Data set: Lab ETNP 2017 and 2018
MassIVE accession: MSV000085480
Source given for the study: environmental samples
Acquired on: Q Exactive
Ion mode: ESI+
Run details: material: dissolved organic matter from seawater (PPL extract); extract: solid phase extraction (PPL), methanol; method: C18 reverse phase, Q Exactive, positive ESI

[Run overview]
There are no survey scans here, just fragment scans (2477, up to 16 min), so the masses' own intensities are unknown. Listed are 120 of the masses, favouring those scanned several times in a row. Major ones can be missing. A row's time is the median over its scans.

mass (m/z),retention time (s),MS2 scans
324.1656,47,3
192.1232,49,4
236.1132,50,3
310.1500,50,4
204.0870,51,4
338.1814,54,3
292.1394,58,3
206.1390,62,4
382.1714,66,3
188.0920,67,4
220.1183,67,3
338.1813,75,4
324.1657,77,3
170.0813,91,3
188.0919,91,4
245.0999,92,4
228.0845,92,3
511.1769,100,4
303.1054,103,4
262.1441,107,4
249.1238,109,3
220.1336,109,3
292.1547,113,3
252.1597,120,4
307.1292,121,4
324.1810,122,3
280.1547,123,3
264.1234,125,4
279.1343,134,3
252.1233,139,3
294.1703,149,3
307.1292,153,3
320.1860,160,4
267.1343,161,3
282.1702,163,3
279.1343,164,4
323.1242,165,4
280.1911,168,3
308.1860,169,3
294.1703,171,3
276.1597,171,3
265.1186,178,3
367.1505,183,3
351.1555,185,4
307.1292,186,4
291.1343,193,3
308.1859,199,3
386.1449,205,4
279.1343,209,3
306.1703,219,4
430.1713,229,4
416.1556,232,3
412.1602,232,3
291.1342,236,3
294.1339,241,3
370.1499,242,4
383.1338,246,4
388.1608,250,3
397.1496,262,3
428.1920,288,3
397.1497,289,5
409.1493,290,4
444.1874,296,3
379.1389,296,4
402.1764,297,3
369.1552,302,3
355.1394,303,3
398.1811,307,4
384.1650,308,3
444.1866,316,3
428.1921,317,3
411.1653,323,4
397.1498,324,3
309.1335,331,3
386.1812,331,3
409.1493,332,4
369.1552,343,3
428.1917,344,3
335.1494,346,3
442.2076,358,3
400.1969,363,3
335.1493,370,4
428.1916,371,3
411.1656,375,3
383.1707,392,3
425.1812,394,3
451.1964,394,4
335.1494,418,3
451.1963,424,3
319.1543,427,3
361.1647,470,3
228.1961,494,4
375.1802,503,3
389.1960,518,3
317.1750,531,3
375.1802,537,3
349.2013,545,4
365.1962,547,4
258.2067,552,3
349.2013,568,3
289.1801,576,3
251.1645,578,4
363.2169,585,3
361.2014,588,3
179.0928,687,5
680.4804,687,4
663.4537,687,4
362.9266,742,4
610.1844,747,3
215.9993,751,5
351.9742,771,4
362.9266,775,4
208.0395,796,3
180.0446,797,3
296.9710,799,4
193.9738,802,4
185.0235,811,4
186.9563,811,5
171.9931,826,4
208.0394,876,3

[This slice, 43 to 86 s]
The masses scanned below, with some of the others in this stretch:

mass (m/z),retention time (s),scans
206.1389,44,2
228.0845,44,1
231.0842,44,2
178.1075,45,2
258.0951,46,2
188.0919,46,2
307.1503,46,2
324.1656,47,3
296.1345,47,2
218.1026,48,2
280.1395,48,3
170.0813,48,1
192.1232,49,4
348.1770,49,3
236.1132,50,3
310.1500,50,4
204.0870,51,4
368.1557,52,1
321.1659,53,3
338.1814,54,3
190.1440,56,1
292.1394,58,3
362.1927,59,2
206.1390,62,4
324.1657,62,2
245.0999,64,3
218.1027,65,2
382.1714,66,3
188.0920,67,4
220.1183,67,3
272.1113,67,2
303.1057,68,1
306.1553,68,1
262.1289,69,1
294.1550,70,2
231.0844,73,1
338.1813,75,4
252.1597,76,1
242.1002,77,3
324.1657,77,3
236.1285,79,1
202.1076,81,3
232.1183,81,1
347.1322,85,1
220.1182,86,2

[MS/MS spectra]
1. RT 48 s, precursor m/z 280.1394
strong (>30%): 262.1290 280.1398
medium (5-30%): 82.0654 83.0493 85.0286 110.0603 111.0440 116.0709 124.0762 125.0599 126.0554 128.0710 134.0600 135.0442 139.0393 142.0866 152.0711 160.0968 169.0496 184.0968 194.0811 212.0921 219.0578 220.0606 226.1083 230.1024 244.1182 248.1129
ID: Likely formula C11H21NO7 ([M+H]+, ion C11H22NO7+).
Annotated peaks:
  82.0654: C5H8N+
  83.0493: C5H7O+
  85.0286: C4H5O2+
  110.0603: C6H8NO+
  111.0440: C6H7O2+
  116.0709: C5H10NO2+
  124.0762: C7H10NO+
  125.0599: C7H9O2+
  126.0554: C6H8NO2+
  128.0710: C6H10NO2+
  134.0600: C8H8NO+
  135.0442: C8H7O2+
  139.0393: C7H7O3+
  142.0866: C7H12NO2+
  152.0711: C8H10NO2+
  160.0968: C7H14NO3+
  169.0496: C8H9O4+
  184.0968: C9H14NO3+
  194.0811: C10H12NO3+
  212.0921: C10H14NO4+
  226.1083: C11H16NO4+ (3 H2O lost)
  230.1024: C10H16NO5+
  244.1182: C11H18NO5+ (2 H2O lost)
  248.1129: C10H18NO6+ (CH4O lost)
  262.1290: C11H20NO6+ (H2O lost)
  280.1398: C11H22NO7+ (precursor)

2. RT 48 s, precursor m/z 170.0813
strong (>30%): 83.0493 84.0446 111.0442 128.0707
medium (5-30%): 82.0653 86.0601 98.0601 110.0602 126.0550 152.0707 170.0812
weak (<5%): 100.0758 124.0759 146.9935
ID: Ion formula C8H12NO3+; adduct and structure open.
Annotated peaks:
  82.0653: C5H8N+ (C3H4O3 lost)
  83.0493: C5H7O+ (C3H5NO2 lost)
  84.0446: C4H6NO+ (C4H6O2 lost)
  86.0601: C4H8NO+ (C4H4O2 lost)
  98.0601: C5H8NO+ (C3H4O2 lost)
  100.0758: C5H10NO+ (C3H2O2 lost)
  110.0602: C6H8NO+ (C2H4O2 lost)
  111.0442: C6H7O2+ (C2H5NO lost)
  124.0759: C7H10NO+ (CH2O2 lost)
  126.0550: C6H8NO2+ (C2H4O lost)
  128.0707: C6H10NO2+ (C2H2O lost)
  152.0707: C8H10NO2+ (H2O lost)
  170.0812: C8H12NO3+ (precursor)

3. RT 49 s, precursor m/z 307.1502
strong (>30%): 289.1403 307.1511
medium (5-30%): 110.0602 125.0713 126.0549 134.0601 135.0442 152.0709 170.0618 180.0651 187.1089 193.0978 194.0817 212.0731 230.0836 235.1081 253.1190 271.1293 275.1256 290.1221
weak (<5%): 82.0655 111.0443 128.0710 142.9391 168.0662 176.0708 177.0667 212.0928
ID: Likely formula C12H22N2O7 ([M+H]+, ion C12H23N2O7+).
Annotated peaks:
  82.0655: C5H8N+
  110.0602: C6H8NO+
  111.0443: C6H7O2+
  125.0713: C6H9N2O+
  126.0549: C6H8NO2+
  128.0710: C6H10NO2+
  134.0601: C8H8NO+
  135.0442: C8H7O2+
  152.0709: C8H10NO2+
  168.0662: C8H10NO3+
  176.0708: C10H10NO2+
  177.0667: C9H9N2O2+
  180.0651: C9H10NO3+
  187.1089: C8H15N2O3+
  193.0978: C10H13N2O2+
  194.0817: C10H12NO3+
  212.0928: C10H14NO4+
  235.1081: C12H15N2O3+
  253.1190: C12H17N2O4+ (3 H2O lost)
  271.1293: C12H19N2O5+ (2 H2O lost)
  289.1403: C12H21N2O6+ (H2O lost)
  307.1511: C12H23N2O7+ (precursor)

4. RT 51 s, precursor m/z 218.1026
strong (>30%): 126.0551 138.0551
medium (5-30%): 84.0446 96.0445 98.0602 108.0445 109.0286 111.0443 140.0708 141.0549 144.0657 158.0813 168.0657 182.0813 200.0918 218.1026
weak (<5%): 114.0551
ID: Ion formula C9H16NO5+; adduct and structure open.
Annotated peaks:
  84.0446: C4H6NO+
  96.0445: C5H6NO+
  98.0602: C5H8NO+
  108.0445: C6H6NO+
  109.0286: C6H5O2+
  111.0443: C6H7O2+
  114.0551: C5H8NO2+
  126.0551: C6H8NO2+ (C3H8O3 lost)
  138.0551: C7H8NO2+
  140.0708: C7H10NO2+ (C2H6O3 lost)
  141.0549: C7H9O3+ (C2H7NO2 lost)
  144.0657: C6H10NO3+ (C3H6O2 lost)
  158.0813: C7H12NO3+ (C2H4O2 lost)
  168.0657: C8H10NO3+
  182.0813: C9H12NO3+ (2 H2O lost)
  200.0918: C9H14NO4+ (H2O lost)
  218.1026: C9H16NO5+ (precursor)

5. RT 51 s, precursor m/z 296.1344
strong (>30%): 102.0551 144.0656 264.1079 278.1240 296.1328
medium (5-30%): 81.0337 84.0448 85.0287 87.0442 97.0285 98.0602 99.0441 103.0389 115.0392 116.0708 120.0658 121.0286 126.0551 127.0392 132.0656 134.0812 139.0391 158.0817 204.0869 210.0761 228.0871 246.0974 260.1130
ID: Likely formula C11H21NO8 ([M+H]+, ion C11H22NO8+).
Annotated peaks:
  81.0337: C5H5O+
  84.0448: C4H6NO+
  85.0287: C4H5O2+
  87.0442: C4H7O2+
  97.0285: C5H5O2+
  98.0602: C5H8NO+
  99.0441: C5H7O2+
  102.0551: C4H8NO2+
  103.0389: C4H7O3+
  115.0392: C5H7O3+
  116.0708: C5H10NO2+
  120.0658: C4H10NO3+
  121.0286: C7H5O2+
  126.0551: C6H8NO2+
  127.0392: C6H7O3+
  132.0656: C5H10NO3+
  134.0812: C5H12NO3+
  139.0391: C7H7O3+
  144.0656: C6H10NO3+
  158.0817: C7H12NO3+
  204.0869: C8H14NO5+ (C3H8O3 lost)
  210.0761: C10H12NO4+
  228.0871: C10H14NO5+
  246.0974: C10H16NO6+
  260.1130: C11H18NO6+ (2 H2O lost)
  264.1079: C10H18NO7+ (CH4O lost)
  278.1240: C11H20NO7+ (H2O lost)
  296.1328: C11H22NO8+ (precursor)

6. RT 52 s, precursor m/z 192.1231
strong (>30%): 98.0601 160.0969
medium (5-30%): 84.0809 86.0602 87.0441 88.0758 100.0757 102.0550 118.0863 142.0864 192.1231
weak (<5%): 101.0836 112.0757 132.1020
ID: Ion formula C8H18NO4+; adduct and structure open. Likely class: Organooxygen compounds.
Annotated peaks:
  84.0809: C5H10N+
  86.0602: C4H8NO+
  87.0441: C4H7O2+
  88.0758: C4H10NO+
  98.0601: C5H8NO+
  100.0757: C5H10NO+ (C3H8O3 lost)
  102.0550: C4H8NO2+ (C4H10O2 lost)
  112.0757: C6H10NO+
  118.0863: C5H12NO2+ (C3H6O2 lost)
  132.1020: C6H14NO2+ (C2H4O2 lost)
  142.0864: C7H12NO2+
  160.0969: C7H14NO3+ (CH4O lost)
  192.1231: C8H18NO4+ (precursor)

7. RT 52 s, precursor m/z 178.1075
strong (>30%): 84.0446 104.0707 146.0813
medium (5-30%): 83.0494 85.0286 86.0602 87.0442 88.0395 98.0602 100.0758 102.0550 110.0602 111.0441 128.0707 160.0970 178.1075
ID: Likely formula C7H15NO4 ([M+H]+, ion C7H16NO4+). Likely class: Organooxygen compounds.
Annotated peaks:
  83.0494: C5H7O+
  84.0446: C4H6NO+
  85.0286: C4H5O2+
  86.0602: C4H8NO+ (C3H8O3 lost)
  87.0442: C4H7O2+ (C3H9NO2 lost)
  88.0395: C3H6NO2+ (C4H10O2 lost)
  98.0602: C5H8NO+
  100.0758: C5H10NO+ (C2H6O3 lost)
  102.0550: C4H8NO2+ (C3H8O2 lost)
  104.0707: C4H10NO2+ (C3H6O2 lost)
  110.0602: C6H8NO+
  111.0441: C6H7O2+
  128.0707: C6H10NO2+
  146.0813: C6H12NO3+ (CH4O lost)
  160.0970: C7H14NO3+ (H2O lost)
  178.1075: C7H16NO4+ (precursor)

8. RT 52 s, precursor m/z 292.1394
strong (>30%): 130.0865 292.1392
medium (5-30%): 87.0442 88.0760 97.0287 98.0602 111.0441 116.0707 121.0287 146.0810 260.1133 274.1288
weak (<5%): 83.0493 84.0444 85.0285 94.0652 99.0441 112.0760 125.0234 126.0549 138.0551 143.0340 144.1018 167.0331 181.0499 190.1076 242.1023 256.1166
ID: Ion formula C12H22NO7+; adduct and structure open.
Annotated peaks:
  83.0493: C5H7O+
  84.0444: C4H6NO+
  85.0285: C4H5O2+
  87.0442: C4H7O2+
  88.0760: C4H10NO+
  94.0652: C6H8N+
  97.0287: C5H5O2+
  98.0602: C5H8NO+
  99.0441: C5H7O2+
  111.0441: C6H7O2+
  112.0760: C6H10NO+
  116.0707: C5H10NO2+
  121.0287: C7H5O2+
  125.0234: C6H5O3+
  126.0549: C6H8NO2+
  130.0865: C6H12NO2+
  138.0551: C7H8NO2+
  143.0340: C6H7O4+
  144.1018: C7H14NO2+
  146.0810: C6H12NO3+
  181.0499: C9H9O4+
  190.1076: C8H16NO4+
  242.1023: C11H16NO5+
  260.1133: C11H18NO6+ (CH4O lost)
  274.1288: C12H20NO6+ (H2O lost)
  292.1392: C12H22NO7+ (precursor)

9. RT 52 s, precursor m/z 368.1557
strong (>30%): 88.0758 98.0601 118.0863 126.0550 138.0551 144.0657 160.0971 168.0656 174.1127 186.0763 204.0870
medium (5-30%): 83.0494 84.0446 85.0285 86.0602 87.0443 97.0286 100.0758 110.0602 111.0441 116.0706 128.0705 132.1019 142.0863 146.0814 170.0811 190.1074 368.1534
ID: Likely formula C14H25NO10 ([M+H]+, ion C14H26NO10+).
Annotated peaks:
  83.0494: C5H7O+
  84.0446: C4H6NO+
  85.0285: C4H5O2+
  86.0602: C4H8NO+
  87.0443: C4H7O2+
  88.0758: C4H10NO+
  97.0286: C5H5O2+
  98.0601: C5H8NO+
  100.0758: C5H10NO+
  110.0602: C6H8NO+
  111.0441: C6H7O2+
  116.0706: C5H10NO2+
  118.0863: C5H12NO2+
  126.0550: C6H8NO2+
  128.0705: C6H10NO2+
  132.1019: C6H14NO2+
  138.0551: C7H8NO2+
  142.0863: C7H12NO2+
  144.0657: C6H10NO3+
  146.0814: C6H12NO3+
  160.0971: C7H14NO3+
  168.0656: C8H10NO3+
  170.0811: C8H12NO3+
  174.1127: C8H16NO3+
  186.0763: C8H12NO4+
  190.1074: C8H16NO4+
  204.0870: C8H14NO5+
  368.1534: C14H26NO10+ (precursor)

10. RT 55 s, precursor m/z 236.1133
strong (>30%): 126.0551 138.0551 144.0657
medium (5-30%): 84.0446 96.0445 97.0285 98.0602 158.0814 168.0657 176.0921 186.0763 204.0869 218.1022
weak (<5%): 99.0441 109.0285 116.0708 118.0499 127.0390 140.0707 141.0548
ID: [M+H]+ of C9H17NO6; probably Methyl 2-acetamido-2-deoxy-glucopyranoside, COC1OC(CO)C(O)C(O)C1NC(C)=O or a near isomer. Likely class: Organooxygen compounds.
Annotated peaks:
  84.0446: C4H6NO+
  96.0445: C5H6NO+
  97.0285: C5H5O2+
  98.0602: C5H8NO+
  99.0441: C5H7O2+
  109.0285: C6H5O2+
  116.0708: C5H10NO2+
  118.0499: C4H8NO3+
  126.0551: C6H8NO2+
  127.0390: C6H7O3+
  138.0551: C7H8NO2+
  140.0707: C7H10NO2+
  141.0548: C7H9O3+
  144.0657: C6H10NO3+ (C3H8O3 lost)
  158.0814: C7H12NO3+ (C2H6O3 lost)
  168.0657: C8H10NO3+
  176.0921: C7H14NO4+ (C2H4O2 lost)
  186.0763: C8H12NO4+
  204.0869: C8H14NO5+ (CH4O lost)
  218.1022: C9H16NO5+ (H2O lost)

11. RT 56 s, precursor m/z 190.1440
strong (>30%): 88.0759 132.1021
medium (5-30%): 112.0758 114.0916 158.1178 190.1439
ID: Likely formula C9H19NO3 ([M+H]+, ion C9H20NO3+).
Candidates for C9H19NO3 [M+H]+, with the chance of each:
  4-[bis(2-hydroxyethyl)amino]pentan-2-one, CC(=O)CC(C)N(CCO)CCO (0.06)
  4-(dimethylamino)-6-methoxy-2-methyloxan-3-ol, COC1CC(N(C)C)C(O)C(C)O1 (0.05)
  something else (0.89)
Annotated peaks:
  88.0759: C4H10NO+
  112.0758: C6H10NO+
  114.0916: C6H12NO+ (C3H8O2 lost)
  132.1021: C6H14NO2+ (C3H6O lost)
  158.1178: C8H16NO2+ (CH4O lost)
  190.1439: C9H20NO3+ (precursor)

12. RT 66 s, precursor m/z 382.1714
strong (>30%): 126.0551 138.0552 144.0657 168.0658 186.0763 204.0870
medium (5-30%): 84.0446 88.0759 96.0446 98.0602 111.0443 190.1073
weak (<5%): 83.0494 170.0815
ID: Likely formula C15H27NO10 ([M+H]+, ion C15H28NO10+). Likely class: Organooxygen compounds.
Annotated peaks:
  83.0494: C5H7O+
  84.0446: C4H6NO+
  88.0759: C4H10NO+
  96.0446: C5H6NO+
  98.0602: C5H8NO+
  111.0443: C6H7O2+
  126.0551: C6H8NO2+
  138.0552: C7H8NO2+
  144.0657: C6H10NO3+
  168.0658: C8H10NO3+
  170.0815: C8H12NO3+
  186.0763: C8H12NO4+
  190.1073: C8H16NO4+
  204.0870: C8H14NO5+

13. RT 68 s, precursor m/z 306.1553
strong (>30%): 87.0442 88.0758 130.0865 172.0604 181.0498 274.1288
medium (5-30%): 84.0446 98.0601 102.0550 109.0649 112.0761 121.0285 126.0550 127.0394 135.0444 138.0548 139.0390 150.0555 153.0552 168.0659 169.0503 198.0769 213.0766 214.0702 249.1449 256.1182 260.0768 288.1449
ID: Ion formula C13H24NO7+; adduct and structure open.
Annotated peaks:
  84.0446: C4H6NO+
  87.0442: C4H7O2+
  88.0758: C4H10NO+
  98.0601: C5H8NO+
  102.0550: C4H8NO2+
  109.0649: C7H9O+
  112.0761: C6H10NO+
  121.0285: C7H5O2+
  126.0550: C6H8NO2+
  127.0394: C6H7O3+
  130.0865: C6H12NO2+
  135.0444: C8H7O2+
  138.0548: C7H8NO2+
  139.0390: C7H7O3+
  150.0555: C8H8NO2+
  153.0552: C8H9O3+
  168.0659: C8H10NO3+
  172.0604: C7H10NO4+
  213.0766: C10H13O5+
  256.1182: C12H18NO5+
  274.1288: C12H20NO6+ (CH4O lost)
  288.1449: C13H22NO6+ (H2O lost)

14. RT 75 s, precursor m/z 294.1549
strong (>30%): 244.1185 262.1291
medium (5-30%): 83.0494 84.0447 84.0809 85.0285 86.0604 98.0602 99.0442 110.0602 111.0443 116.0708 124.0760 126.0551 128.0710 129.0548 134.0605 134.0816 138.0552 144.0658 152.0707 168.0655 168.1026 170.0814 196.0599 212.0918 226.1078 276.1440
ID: Ion formula C12H24NO7+; adduct and structure open. Likely class: Organooxygen compounds.
Annotated peaks:
  83.0494: C5H7O+
  84.0447: C4H6NO+
  84.0809: C5H10N+
  85.0285: C4H5O2+
  86.0604: C4H8NO+
  98.0602: C5H8NO+
  99.0442: C5H7O2+
  110.0602: C6H8NO+
  111.0443: C6H7O2+
  116.0708: C5H10NO2+
  124.0760: C7H10NO+
  126.0551: C6H8NO2+
  128.0710: C6H10NO2+
  129.0548: C6H9O3+
  134.0605: C8H8NO+
  134.0816: C5H12NO3+
  138.0552: C7H8NO2+
  144.0658: C6H10NO3+
  152.0707: C8H10NO2+
  168.1026: C9H14NO2+
  196.0599: C9H10NO4+
  212.0918: C10H14NO4+
  226.1078: C11H16NO4+
  244.1185: C11H18NO5+
  262.1291: C11H20NO6+ (CH4O lost)
  276.1440: C12H22NO6+ (H2O lost)

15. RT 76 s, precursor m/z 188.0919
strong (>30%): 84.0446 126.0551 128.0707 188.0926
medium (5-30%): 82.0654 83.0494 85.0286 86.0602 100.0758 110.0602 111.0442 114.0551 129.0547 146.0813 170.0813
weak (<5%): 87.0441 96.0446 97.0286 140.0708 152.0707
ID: Ion formula C8H14NO4+; adduct and structure open. Likely class: Organooxygen compounds. May be an in-source fragment.
Annotated peaks:
  82.0654: C5H8N+
  83.0494: C5H7O+
  84.0446: C4H6NO+
  85.0286: C4H5O2+
  86.0602: C4H8NO+
  87.0441: C4H7O2+
  96.0446: C5H6NO+ (C3H8O3 lost)
  97.0286: C5H5O2+ (C3H9NO2 lost)
  100.0758: C5H10NO+ (C3H4O3 lost)
  110.0602: C6H8NO+ (C2H6O3 lost)
  111.0442: C6H7O2+ (C2H7NO2 lost)
  114.0551: C5H8NO2+ (C3H6O2 lost)
  126.0551: C6H8NO2+ (C2H6O2 lost)
  128.0707: C6H10NO2+ (C2H4O2 lost)
  129.0547: C6H9O3+ (C2H5NO lost)
  140.0708: C7H10NO2+ (CH4O2 lost)
  146.0813: C6H12NO3+ (C2H2O lost)
  152.0707: C8H10NO2+ (2 H2O lost)
  170.0813: C8H12NO3+ (H2O lost)
  188.0926: C8H14NO4+ (precursor)

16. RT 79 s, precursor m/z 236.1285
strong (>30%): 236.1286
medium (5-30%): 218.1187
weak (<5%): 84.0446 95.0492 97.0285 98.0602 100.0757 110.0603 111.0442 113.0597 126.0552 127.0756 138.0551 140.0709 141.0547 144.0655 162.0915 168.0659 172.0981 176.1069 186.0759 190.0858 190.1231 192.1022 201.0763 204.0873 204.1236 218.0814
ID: Ion formula C13H18NO3+; adduct and structure open.
Annotated peaks:
  84.0446: C4H6NO+
  95.0492: C6H7O+
  97.0285: C5H5O2+
  98.0602: C5H8NO+
  100.0757: C5H10NO+
  110.0603: C6H8NO+
  111.0442: C6H7O2+
  113.0597: C6H9O2+
  126.0552: C6H8NO2+
  127.0756: C7H11O2+
  138.0551: C7H8NO2+ (C6H10O lost)
  140.0709: C7H10NO2+ (C6H8O lost)
  141.0547: C7H9O3+ (C6H9N lost)
  144.0655: C6H10NO3+ (C7H8 lost)
  162.0915: C10H12NO+ (C3H6O2 lost)
  168.0659: C8H10NO3+ (C5H8 lost)
  172.0981: C8H14NO3+ (C5H4 lost)
  176.1069: C11H14NO+ (C2H4O2 lost)
  190.0858: C11H12NO2+ (C2H6O lost)
  190.1231: C12H16NO+ (CH2O2 lost)
  192.1022: C11H14NO2+ (C2H4O lost)
  218.1187: C13H16NO2+ (H2O lost)
  236.1286: C13H18NO3+ (precursor)

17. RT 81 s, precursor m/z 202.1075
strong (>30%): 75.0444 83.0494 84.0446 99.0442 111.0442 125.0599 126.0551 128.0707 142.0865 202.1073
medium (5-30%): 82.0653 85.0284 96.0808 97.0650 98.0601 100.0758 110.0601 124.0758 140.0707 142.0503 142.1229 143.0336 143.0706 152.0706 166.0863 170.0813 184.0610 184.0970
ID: Ion formula C9H16NO4+; adduct and structure open. May be an in-source fragment.
Annotated peaks:
  75.0444: C3H7O2+
  82.0653: C5H8N+
  83.0494: C5H7O+
  84.0446: C4H6NO+
  85.0284: C4H5O2+
  96.0808: C6H10N+
  97.0650: C6H9O+
  98.0601: C5H8NO+
  99.0442: C5H7O2+
  100.0758: C5H10NO+
  110.0601: C6H8NO+ (C3H8O3 lost)
  111.0442: C6H7O2+ (C3H9NO2 lost)
  124.0758: C7H10NO+ (C2H6O3 lost)
  125.0599: C7H9O2+ (C2H7NO2 lost)
  126.0551: C6H8NO2+ (C3H8O2 lost)
  128.0707: C6H10NO2+ (C3H6O2 lost)
  140.0707: C7H10NO2+ (C2H6O2 lost)
  142.0503: C6H8NO3+ (C3H8O lost)
  142.0865: C7H12NO2+ (C2H4O2 lost)
  143.0336: C6H7O4+ (C3H9N lost)
  143.0706: C7H11O3+ (C2H5NO lost)
  152.0706: C8H10NO2+
  166.0863: C9H12NO2+ (2 H2O lost)
  170.0813: C8H12NO3+ (CH4O lost)
  184.0970: C9H14NO3+ (H2O lost)
  202.1073: C9H16NO4+ (precursor)

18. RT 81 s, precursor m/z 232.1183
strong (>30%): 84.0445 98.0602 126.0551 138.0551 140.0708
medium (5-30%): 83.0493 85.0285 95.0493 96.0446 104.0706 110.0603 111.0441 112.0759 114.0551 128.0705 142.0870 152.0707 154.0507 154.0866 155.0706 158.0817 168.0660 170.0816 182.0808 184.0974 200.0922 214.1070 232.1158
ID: Ion formula C10H18NO5+; adduct and structure open.
Annotated peaks:
  83.0493: C5H7O+
  84.0445: C4H6NO+
  85.0285: C4H5O2+
  95.0493: C6H7O+
  96.0446: C5H6NO+
  98.0602: C5H8NO+
  104.0706: C4H10NO2+
  110.0603: C6H8NO+
  111.0441: C6H7O2+
  112.0759: C6H10NO+
  114.0551: C5H8NO2+
  126.0551: C6H8NO2+
  128.0705: C6H10NO2+
  138.0551: C7H8NO2+
  140.0708: C7H10NO2+ (C3H8O3 lost)
  142.0870: C7H12NO2+ (C3H6O3 lost)
  152.0707: C8H10NO2+
  154.0507: C7H8NO3+
  154.0866: C8H12NO2+ (C2H6O3 lost)
  155.0706: C8H11O3+ (C2H7NO2 lost)
  158.0817: C7H12NO3+ (C3H6O2 lost)
  168.0660: C8H10NO3+
  170.0816: C8H12NO3+ (C2H6O2 lost)
  182.0808: C9H12NO3+
  184.0974: C9H14NO3+ (CH4O2 lost)
  200.0922: C9H14NO4+ (CH4O lost)
  214.1070: C10H16NO4+ (H2O lost)
  232.1158: C10H18NO5+ (precursor)

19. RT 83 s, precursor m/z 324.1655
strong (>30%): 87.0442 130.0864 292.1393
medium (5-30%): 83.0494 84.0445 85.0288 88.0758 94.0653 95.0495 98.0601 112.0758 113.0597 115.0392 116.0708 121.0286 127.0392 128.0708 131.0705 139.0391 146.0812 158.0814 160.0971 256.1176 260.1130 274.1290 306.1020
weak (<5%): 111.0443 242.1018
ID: Ion formula C13H26NO8+; adduct and structure open. Likely class: Organooxygen compounds.
Annotated peaks:
  83.0494: C5H7O+
  84.0445: C4H6NO+
  85.0288: C4H5O2+
  87.0442: C4H7O2+
  88.0758: C4H10NO+
  94.0653: C6H8N+
  95.0495: C6H7O+
  98.0601: C5H8NO+
  111.0443: C6H7O2+
  112.0758: C6H10NO+
  113.0597: C6H9O2+
  115.0392: C5H7O3+
  116.0708: C5H10NO2+
  121.0286: C7H5O2+
  127.0392: C6H7O3+
  128.0708: C6H10NO2+
  130.0864: C6H12NO2+
  131.0705: C6H11O3+
  139.0391: C7H7O3+
  146.0812: C6H12NO3+
  158.0814: C7H12NO3+
  160.0971: C7H14NO3+
  242.1018: C11H16NO5+
  256.1176: C12H18NO5+
  260.1130: C11H18NO6+
  274.1290: C12H20NO6+
  292.1393: C12H22NO7+ (CH4O lost)

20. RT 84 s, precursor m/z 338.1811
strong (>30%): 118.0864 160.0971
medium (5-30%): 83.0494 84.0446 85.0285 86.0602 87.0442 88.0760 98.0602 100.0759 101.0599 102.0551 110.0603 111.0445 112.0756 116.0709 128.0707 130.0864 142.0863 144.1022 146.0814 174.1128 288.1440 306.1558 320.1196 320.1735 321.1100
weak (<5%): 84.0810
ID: Ion formula C14H28NO8+; adduct and structure open. Likely class: Organooxygen compounds.
Annotated peaks:
  83.0494: C5H7O+
  84.0446: C4H6NO+
  84.0810: C5H10N+
  85.0285: C4H5O2+
  86.0602: C4H8NO+
  87.0442: C4H7O2+
  88.0760: C4H10NO+
  98.0602: C5H8NO+
  100.0759: C5H10NO+
  101.0599: C5H9O2+
  102.0551: C4H8NO2+
  110.0603: C6H8NO+
  111.0445: C6H7O2+
  112.0756: C6H10NO+
  116.0709: C5H10NO2+
  118.0864: C5H12NO2+
  128.0707: C6H10NO2+
  130.0864: C6H12NO2+
  142.0863: C7H12NO2+
  144.1022: C7H14NO2+
  146.0814: C6H12NO3+
  160.0971: C7H14NO3+
  174.1128: C8H16NO3+
  288.1440: C13H22NO6+
  306.1558: C13H24NO7+ (CH4O lost)

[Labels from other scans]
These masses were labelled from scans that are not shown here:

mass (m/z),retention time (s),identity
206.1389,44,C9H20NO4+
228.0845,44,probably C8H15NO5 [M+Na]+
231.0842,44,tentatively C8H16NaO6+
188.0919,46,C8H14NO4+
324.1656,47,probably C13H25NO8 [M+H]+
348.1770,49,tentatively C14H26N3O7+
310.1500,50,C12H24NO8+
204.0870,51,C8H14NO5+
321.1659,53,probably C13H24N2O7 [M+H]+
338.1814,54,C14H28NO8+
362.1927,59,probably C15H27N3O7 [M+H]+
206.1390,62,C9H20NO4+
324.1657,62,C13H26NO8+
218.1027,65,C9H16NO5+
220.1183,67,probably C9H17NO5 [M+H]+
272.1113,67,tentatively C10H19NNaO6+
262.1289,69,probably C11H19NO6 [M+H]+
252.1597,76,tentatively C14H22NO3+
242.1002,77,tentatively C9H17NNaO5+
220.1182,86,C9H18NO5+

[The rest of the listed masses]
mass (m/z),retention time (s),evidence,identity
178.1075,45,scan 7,probably C7H15NO4 [M+H]+
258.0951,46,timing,probably [M+Na]+ of the molecule that gives 236.1132 (likely Methyl 2-acetamido-2-deoxy-glucopyranoside or an isomer)
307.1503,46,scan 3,probably C12H22N2O7 [M+H]+
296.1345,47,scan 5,probably C11H21NO8 [M+H]+
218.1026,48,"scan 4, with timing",probably [M+H-H2O]+ of the molecule that gives 236.1132 (likely Methyl 2-acetamido-2-deoxy-glucopyranoside or an isomer)
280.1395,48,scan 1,probably C11H21NO7 [M+H]+
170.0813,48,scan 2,C8H12NO3+
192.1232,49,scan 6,C8H18NO4+
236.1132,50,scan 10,"likely Methyl 2-acetamido-2-deoxy-glucopyranoside or an isomer, C9H17NO6 [M+H]+"
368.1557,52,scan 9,probably C14H25NO10 [M+H]+
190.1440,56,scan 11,probably C9H19NO3 [M+H]+
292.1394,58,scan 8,C12H22NO7+
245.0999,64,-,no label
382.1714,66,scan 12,probably C15H27NO10 [M+H]+
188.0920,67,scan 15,C8H14NO4+
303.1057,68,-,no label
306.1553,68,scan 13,C13H24NO7+
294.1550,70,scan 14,C12H24NO7+
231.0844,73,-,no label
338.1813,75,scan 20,C14H28NO8+
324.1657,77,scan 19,C13H26NO8+
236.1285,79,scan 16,C13H18NO3+
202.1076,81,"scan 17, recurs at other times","C9H16NO4+ (perhaps background, or a peak's tail)"
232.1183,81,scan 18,C10H18NO5+
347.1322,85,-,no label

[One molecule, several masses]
- At 50 s, 3 masses probably come from one molecule, likely Methyl 2-acetamido-2-deoxy-glucopyranoside or an isomer (C9H17NO6): 236.1132 [M+H]+, 258.0951 [M+Na]+ and 218.1026 [M+H-H2O]+.